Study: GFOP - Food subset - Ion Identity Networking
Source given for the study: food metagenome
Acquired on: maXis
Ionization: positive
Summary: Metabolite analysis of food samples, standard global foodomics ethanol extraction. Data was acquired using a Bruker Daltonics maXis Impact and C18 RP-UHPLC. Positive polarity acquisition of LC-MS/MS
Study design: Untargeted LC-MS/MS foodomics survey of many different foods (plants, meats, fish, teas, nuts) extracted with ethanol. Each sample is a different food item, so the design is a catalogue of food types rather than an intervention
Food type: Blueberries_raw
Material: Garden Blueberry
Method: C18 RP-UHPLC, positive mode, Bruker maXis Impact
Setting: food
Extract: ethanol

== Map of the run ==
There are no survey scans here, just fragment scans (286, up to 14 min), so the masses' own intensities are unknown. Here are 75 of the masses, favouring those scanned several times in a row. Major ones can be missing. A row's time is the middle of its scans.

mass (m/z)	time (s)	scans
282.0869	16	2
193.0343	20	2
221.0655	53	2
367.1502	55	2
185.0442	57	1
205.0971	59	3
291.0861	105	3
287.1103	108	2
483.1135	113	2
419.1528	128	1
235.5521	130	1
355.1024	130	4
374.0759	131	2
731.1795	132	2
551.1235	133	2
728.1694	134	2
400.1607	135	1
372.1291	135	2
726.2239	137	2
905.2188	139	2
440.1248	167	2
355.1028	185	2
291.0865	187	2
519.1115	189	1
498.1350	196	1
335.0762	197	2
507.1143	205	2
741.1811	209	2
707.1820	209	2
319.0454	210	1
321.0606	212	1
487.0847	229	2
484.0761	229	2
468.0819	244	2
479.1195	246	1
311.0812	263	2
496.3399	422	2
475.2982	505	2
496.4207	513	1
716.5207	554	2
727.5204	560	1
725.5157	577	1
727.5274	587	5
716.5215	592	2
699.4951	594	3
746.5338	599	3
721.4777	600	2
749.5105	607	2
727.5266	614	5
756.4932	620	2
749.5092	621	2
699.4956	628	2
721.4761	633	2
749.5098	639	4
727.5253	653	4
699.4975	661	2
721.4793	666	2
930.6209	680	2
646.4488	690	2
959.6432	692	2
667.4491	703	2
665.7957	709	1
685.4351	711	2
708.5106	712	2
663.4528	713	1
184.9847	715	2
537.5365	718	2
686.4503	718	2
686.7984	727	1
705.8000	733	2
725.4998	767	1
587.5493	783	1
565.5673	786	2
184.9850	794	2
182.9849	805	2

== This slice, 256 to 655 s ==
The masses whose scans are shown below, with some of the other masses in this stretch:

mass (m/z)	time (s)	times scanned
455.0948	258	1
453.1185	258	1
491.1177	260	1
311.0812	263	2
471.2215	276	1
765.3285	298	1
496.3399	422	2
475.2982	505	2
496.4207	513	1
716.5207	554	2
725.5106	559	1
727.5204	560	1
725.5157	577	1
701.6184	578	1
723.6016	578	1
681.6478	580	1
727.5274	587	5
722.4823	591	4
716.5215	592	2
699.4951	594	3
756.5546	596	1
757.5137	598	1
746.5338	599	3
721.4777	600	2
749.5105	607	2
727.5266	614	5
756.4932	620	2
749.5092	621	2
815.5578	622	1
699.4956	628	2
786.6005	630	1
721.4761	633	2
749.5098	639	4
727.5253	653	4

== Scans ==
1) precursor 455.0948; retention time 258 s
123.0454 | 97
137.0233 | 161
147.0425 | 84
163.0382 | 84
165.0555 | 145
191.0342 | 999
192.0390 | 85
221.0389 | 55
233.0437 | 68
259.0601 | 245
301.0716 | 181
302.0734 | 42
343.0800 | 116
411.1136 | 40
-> Best ion formula, uncertain: C21H20NaO10+. (p = 0.79).
Peaks: 301.0716 C16H13O6+; 259.0601 C14H11O5+; 233.0437 C12H9O5+; 191.0342 C10H7O4+; 165.0555 C9H9O3+; 163.0382 C9H7O3+; 147.0425 C7H8NaO2+; 137.0233 C7H5O3+

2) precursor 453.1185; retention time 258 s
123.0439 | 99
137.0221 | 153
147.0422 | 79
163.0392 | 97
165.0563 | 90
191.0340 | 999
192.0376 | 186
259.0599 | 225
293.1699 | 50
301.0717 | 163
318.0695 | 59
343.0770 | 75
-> Low-mass fragments fit 123.0439 C7H7O2+.

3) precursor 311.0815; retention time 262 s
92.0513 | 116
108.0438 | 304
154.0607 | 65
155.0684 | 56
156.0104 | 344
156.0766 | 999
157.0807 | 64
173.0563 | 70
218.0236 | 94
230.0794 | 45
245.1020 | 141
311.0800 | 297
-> Likely Sulfadimethoxine, COc1cc(NS(=O)(=O)c2ccc(N)cc2)nc(OC)n1 (C12H14N4O4S, [M+H]+). (p = 0.79). Likely class: Benzene and substituted derivatives.
Peaks: 311.0800 precursor; 218.0236 C6H8N3O4S+ (piece *S(=O)(=O)Nc1cc(OC)nc(OC)n1); 173.0563 C6H9N2O4+; 156.0766 C6H10N3O2+ (piece *Nc1cc(OC)nc(OC)n1); 156.0104 C6H6NO2S+ (piece *S(=O)(=O)c1ccc(N)cc1); 154.0607 C6H8N3O2+ (piece *Nc1cc(OC)nc(OC)n1); 108.0438 C6H6NO+
Ranked candidates for C12H14N4O4S [M+H]+: 0.79 Sulfadimethoxine, COc1cc(NS(=O)(=O)c2ccc(N)cc2)nc(OC)n1; 0.09 sulphamoprine, COc1cc(OC)nc(NS(=O)(=O)c2ccc(N)cc2)n1; 0.05 Sulfadoxine, COc1ncnc(NS(=O)(=O)c2ccc(N)cc2)c1OC; 0.07 something else

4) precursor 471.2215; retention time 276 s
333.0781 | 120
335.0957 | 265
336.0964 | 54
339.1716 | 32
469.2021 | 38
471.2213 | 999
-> C21H36NaO10+; most likely C21H36O10 as [M+Na]+. No structure assigned. (p = 0.70).
Peaks: 471.2213 precursor; 333.0781 C11H18NaO10+
Ranked candidates for C21H36O10 [M+Na]+: 0.40 C=CC(C)(CCC=C(C)C)OC1OC(COC2OC(CO)C(O)C2O)C(O)C(O)C1O; 0.05 Linalyl beta-vicianoside, C=CC(C)(CCC=C(C)C)OC1OC(COC2OCC(O)C(O)C2O)C(O)C(O)C1O; 0.55 something else

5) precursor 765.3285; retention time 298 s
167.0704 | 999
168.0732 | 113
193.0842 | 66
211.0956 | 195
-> Best ion formula, uncertain: C38H53O16+. (p = 0.67).
Peaks: 211.0956 C11H15O4+; 167.0704 C9H11O3+

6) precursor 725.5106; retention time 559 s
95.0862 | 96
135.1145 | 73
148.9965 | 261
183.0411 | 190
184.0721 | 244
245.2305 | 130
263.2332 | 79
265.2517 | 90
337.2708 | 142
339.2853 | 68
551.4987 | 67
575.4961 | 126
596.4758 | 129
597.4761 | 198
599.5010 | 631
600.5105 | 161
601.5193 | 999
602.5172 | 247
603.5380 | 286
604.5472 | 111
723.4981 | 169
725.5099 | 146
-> C41H74O8P+; most likely C41H73O8P as [M+H]+. No structure assigned. This scan alone may not settle the call. (p = 0.90).
Peaks: 725.5099 precursor; 601.5193 C39H69O4+; 600.5105 C39H68O4+•; 599.5010 C39H67O4+; 265.2517 C18H33O+; 183.0411 C5H12O5P+; 95.0862 C7H11+

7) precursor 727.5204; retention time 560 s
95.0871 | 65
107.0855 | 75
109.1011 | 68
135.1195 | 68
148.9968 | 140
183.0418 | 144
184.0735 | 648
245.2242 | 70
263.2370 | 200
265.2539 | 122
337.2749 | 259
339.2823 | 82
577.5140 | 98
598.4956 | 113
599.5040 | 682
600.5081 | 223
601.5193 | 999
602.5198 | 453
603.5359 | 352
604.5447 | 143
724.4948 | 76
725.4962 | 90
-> Low-mass fragments fit 109.1011 C8H13+, 107.0855 C8H11+.

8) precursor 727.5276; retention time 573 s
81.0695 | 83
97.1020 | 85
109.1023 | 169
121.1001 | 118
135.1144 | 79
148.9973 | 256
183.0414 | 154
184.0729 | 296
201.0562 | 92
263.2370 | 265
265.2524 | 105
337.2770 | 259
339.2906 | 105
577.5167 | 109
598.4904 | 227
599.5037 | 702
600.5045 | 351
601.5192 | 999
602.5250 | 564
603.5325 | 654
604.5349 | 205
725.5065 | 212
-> [M+H]+ of C41H75O8P; a weak lead is CCCCCC=CCC=CCCCCCCCC(=O)OC(COC(=O)CCCCCCCC=CCCCCCCCC)COP(=O)(O)OCC or something close to it. (p = 0.59).
Peaks: 603.5325 C39H71O4+; 602.5250 C39H70O4+•; 601.5192 C39H69O4+; 599.5037 C39H67O4+; 577.5167 C37H69O4+; 339.2906 C21H39O3+; 265.2524 C18H33O+; 263.2370 C18H31O+; 183.0414 C5H12O5P+; 121.1001 C9H13+; 97.1020 C7H13+; 81.0695 C6H9+

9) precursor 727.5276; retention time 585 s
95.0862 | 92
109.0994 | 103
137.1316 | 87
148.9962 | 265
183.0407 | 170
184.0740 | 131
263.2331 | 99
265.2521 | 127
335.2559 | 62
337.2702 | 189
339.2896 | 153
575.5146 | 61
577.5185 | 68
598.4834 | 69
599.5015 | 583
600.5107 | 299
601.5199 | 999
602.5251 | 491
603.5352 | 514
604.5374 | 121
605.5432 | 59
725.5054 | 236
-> [M+H]+ of C41H75O8P; a weak lead is CCCCCC=CCC=CCCCCCCCC(=O)OC(COC(=O)CCCCCCCC=CCCCCCCCC)COP(=O)(O)OCC or something close to it. (p = 0.60).
Peaks: 603.5352 C39H71O4+; 601.5199 C39H69O4+; 600.5107 C39H68O4+•; 599.5015 C39H67O4+; 577.5185 C37H69O4+; 575.5146 C34H72O4P+; 339.2896 C21H39O3+; 265.2521 C18H33O+; 183.0407 C5H12O5P+; 137.1316 C10H17+; 95.0862 C7H11+

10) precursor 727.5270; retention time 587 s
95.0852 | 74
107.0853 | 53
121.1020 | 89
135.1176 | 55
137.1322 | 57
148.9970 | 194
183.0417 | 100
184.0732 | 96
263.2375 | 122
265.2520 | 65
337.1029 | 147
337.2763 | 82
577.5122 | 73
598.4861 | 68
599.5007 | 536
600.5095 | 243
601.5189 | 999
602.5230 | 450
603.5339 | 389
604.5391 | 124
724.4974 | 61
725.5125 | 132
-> [M+H]+ of C41H75O8P; a weak lead is CCCCCC=CCC=CCCCCCCCC(=O)OC(COC(=O)CCCCCCCC=CCCCCCCCC)COP(=O)(O)OCC or something close to it. (p = 0.59).
Peaks: 603.5339 C39H71O4+; 601.5189 C39H69O4+; 600.5095 C39H68O4+•; 599.5007 C39H67O4+; 265.2520 C18H33O+; 263.2375 C18H31O+; 183.0417 C5H12O5P+; 137.1322 C10H17+; 135.1176 C10H15+; 121.1020 C9H13+; 107.0853 C8H11+; 95.0852 C7H11+

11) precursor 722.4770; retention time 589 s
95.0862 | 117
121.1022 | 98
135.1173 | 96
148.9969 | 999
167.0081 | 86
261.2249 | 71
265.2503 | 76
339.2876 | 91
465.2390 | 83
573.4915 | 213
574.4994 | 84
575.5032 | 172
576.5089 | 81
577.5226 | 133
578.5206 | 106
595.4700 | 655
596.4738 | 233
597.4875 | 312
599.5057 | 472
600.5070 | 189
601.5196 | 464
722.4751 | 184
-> Low-mass fragments fit 135.1173 C10H15+.

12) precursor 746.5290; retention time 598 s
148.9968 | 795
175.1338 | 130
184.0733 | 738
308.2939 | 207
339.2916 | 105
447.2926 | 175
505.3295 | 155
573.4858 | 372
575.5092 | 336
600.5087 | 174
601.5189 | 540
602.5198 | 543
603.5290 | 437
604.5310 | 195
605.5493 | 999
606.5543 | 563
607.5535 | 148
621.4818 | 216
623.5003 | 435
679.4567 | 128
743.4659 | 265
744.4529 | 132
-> No confident match or formula.

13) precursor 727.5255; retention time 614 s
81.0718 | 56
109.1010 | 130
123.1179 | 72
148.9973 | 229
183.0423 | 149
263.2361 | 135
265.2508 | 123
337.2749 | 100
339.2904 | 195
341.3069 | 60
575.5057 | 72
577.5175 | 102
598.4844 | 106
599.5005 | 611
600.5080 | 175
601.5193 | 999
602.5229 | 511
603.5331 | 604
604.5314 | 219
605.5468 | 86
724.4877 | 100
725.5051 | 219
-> [M+H]+ of C41H75O8P; a weak lead is CCCCCC=CCC=CCCCCCCCC(=O)OC(COC(=O)CCCCCCCC=CCCCCCCCC)COP(=O)(O)OCC or something close to it. (p = 0.59).
Peaks: 603.5331 C39H71O4+; 601.5193 C39H69O4+; 599.5005 C39H67O4+; 577.5175 C37H69O4+; 339.2904 C21H39O3+; 337.2749 C21H37O3+; 263.2361 C18H31O+; 183.0423 C5H12O5P+; 109.1010 C8H13+

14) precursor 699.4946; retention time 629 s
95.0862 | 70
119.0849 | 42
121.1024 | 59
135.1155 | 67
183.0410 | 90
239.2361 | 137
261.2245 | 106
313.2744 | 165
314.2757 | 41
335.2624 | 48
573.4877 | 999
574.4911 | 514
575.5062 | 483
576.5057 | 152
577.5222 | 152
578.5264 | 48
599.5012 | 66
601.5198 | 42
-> Composition C39H72O8P+; not identified further. This scan alone may not settle the call.

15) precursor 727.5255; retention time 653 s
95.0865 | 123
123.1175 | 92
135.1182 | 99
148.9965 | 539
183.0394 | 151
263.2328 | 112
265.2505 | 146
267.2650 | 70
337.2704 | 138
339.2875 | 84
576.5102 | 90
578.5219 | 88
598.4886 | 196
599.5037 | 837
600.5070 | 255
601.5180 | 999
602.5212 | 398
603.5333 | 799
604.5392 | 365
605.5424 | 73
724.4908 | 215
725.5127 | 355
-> [M+H]+ of C41H75O8P; a weak lead is CCCCCC=CCC=CCCCCCCCC(=O)OC(COC(=O)CCCCCCCC=CCCCCCCCC)COP(=O)(O)OCC or something close to it. (p = 0.58).
Peaks: 603.5333 C39H71O4+; 601.5180 C39H69O4+; 599.5037 C39H67O4+; 123.1175 C9H15+

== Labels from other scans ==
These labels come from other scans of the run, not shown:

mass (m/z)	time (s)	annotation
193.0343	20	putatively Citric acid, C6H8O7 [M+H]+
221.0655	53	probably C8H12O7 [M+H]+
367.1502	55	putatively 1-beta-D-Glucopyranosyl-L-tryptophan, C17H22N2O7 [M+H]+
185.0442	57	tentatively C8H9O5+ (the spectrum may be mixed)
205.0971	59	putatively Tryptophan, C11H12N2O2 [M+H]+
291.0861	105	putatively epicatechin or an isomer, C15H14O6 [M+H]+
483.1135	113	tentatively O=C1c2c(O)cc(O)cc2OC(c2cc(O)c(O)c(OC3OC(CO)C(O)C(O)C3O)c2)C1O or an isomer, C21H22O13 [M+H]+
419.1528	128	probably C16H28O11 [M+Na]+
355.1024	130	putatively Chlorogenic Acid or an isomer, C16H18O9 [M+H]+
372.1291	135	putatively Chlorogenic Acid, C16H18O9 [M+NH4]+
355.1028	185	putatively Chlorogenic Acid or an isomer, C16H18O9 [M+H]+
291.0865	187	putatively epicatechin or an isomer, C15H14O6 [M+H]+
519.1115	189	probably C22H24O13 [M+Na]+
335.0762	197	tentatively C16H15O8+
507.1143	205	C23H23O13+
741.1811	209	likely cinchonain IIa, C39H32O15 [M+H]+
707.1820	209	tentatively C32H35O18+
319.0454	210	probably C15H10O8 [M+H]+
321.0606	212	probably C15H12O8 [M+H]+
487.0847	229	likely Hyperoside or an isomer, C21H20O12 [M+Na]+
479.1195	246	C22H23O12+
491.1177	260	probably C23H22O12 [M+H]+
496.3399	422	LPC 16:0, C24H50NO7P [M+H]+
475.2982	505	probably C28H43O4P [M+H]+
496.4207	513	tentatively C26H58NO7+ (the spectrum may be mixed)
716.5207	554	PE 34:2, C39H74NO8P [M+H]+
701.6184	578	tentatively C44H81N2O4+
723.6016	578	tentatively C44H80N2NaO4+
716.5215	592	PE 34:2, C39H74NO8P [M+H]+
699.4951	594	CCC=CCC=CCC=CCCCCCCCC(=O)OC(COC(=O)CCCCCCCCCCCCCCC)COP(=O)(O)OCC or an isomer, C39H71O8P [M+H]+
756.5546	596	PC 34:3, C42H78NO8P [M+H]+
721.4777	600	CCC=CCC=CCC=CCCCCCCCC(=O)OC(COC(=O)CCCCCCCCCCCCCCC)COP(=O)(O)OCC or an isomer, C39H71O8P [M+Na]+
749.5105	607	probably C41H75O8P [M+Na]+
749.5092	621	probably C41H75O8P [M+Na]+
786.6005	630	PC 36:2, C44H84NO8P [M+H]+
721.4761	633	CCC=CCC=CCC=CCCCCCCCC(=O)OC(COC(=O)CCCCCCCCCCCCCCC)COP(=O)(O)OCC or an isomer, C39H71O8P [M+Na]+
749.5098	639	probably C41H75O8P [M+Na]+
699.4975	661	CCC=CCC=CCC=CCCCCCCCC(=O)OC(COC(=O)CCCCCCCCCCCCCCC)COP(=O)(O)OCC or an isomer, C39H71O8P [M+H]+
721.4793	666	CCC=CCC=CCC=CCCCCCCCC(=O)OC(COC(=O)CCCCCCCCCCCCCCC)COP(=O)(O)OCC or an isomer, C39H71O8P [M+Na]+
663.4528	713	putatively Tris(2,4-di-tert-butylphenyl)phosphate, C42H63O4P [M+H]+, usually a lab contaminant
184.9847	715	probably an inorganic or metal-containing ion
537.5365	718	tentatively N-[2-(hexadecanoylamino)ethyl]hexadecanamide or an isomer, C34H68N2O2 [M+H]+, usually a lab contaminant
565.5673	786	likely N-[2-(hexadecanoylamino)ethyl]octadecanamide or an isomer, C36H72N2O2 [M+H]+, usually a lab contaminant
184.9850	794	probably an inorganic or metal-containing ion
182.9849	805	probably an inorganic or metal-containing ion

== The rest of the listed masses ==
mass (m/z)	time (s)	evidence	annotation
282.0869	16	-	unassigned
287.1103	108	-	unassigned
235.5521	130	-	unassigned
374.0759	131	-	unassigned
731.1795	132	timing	probably [2M+Na]+ of the molecule that gives 355.1024 (putatively Chlorogenic Acid or an isomer)
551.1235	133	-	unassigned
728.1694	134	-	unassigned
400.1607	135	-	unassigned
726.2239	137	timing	probably [2M+NH4]+ of the molecule that gives 372.1291 (putatively Chlorogenic Acid)
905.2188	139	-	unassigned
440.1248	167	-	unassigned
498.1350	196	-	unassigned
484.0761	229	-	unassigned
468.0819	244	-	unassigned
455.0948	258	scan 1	tentatively C21H20NaO10+
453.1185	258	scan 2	unassigned
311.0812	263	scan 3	likely Sulfadimethoxine, C12H14N4O4S [M+H]+, often an added standard
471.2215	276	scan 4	probably C21H36O10 [M+Na]+
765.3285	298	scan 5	tentatively C38H53O16+
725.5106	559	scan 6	probably C41H73O8P [M+H]+
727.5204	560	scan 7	unassigned
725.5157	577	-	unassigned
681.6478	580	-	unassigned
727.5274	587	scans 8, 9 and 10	tentatively CCCCCC=CCC=CCCCCCCCC(=O)OC(COC(=O)CCCCCCCC=CCCCCCCCC)COP(=O)(O)OCC or an isomer, C41H75O8P [M+H]+
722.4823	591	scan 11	unassigned
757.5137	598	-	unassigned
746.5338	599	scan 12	unassigned
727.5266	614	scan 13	tentatively CCCCCC=CCC=CCCCCCCCC(=O)OC(COC(=O)CCCCCCCC=CCCCCCCCC)COP(=O)(O)OCC or an isomer, C41H75O8P [M+H]+
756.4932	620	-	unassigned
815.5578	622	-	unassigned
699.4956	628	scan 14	probably C39H72O8P+
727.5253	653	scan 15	tentatively CCCCCC=CCC=CCCCCCCCC(=O)OC(COC(=O)CCCCCCCC=CCCCCCCCC)COP(=O)(O)OCC or an isomer, C41H75O8P [M+H]+
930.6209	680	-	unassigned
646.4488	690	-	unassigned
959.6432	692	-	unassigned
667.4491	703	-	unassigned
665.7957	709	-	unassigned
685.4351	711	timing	probably [M+Na]+ of the molecule that gives 663.4528 (putatively Tris(2,4-di-tert-butylphenyl)phosphate), usually a lab contaminant
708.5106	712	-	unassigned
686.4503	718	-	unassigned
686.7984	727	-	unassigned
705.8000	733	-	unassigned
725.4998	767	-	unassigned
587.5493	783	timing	probably [M+Na]+ of the molecule that gives 565.5673 (likely N-[2-(hexadecanoylamino)ethyl]octadecanamide or an isomer), usually a lab contaminant

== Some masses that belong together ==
- At 130 s, 2 masses probably come from one molecule, putatively Chlorogenic Acid or an isomer (C16H18O9): 355.1024 [M+H]+ and 731.1795 [2M+Na]+.
- At 135 s, 2 masses probably come from one molecule, putatively Chlorogenic Acid (C16H18O9): 372.1291 [M+NH4]+ and 726.2239 [2M+NH4]+.
- At 713 s, 2 masses probably come from one molecule, putatively Tris(2,4-di-tert-butylphenyl)phosphate (C42H63O4P), usually a lab contaminant: 663.4528 [M+H]+ and 685.4351 [M+Na]+.
- At 786 s, 2 masses probably come from one molecule, likely N-[2-(hexadecanoylamino)ethyl]octadecanamide or an isomer (C36H72N2O2), usually a lab contaminant: 565.5673 [M+H]+ and 587.5493 [M+Na]+.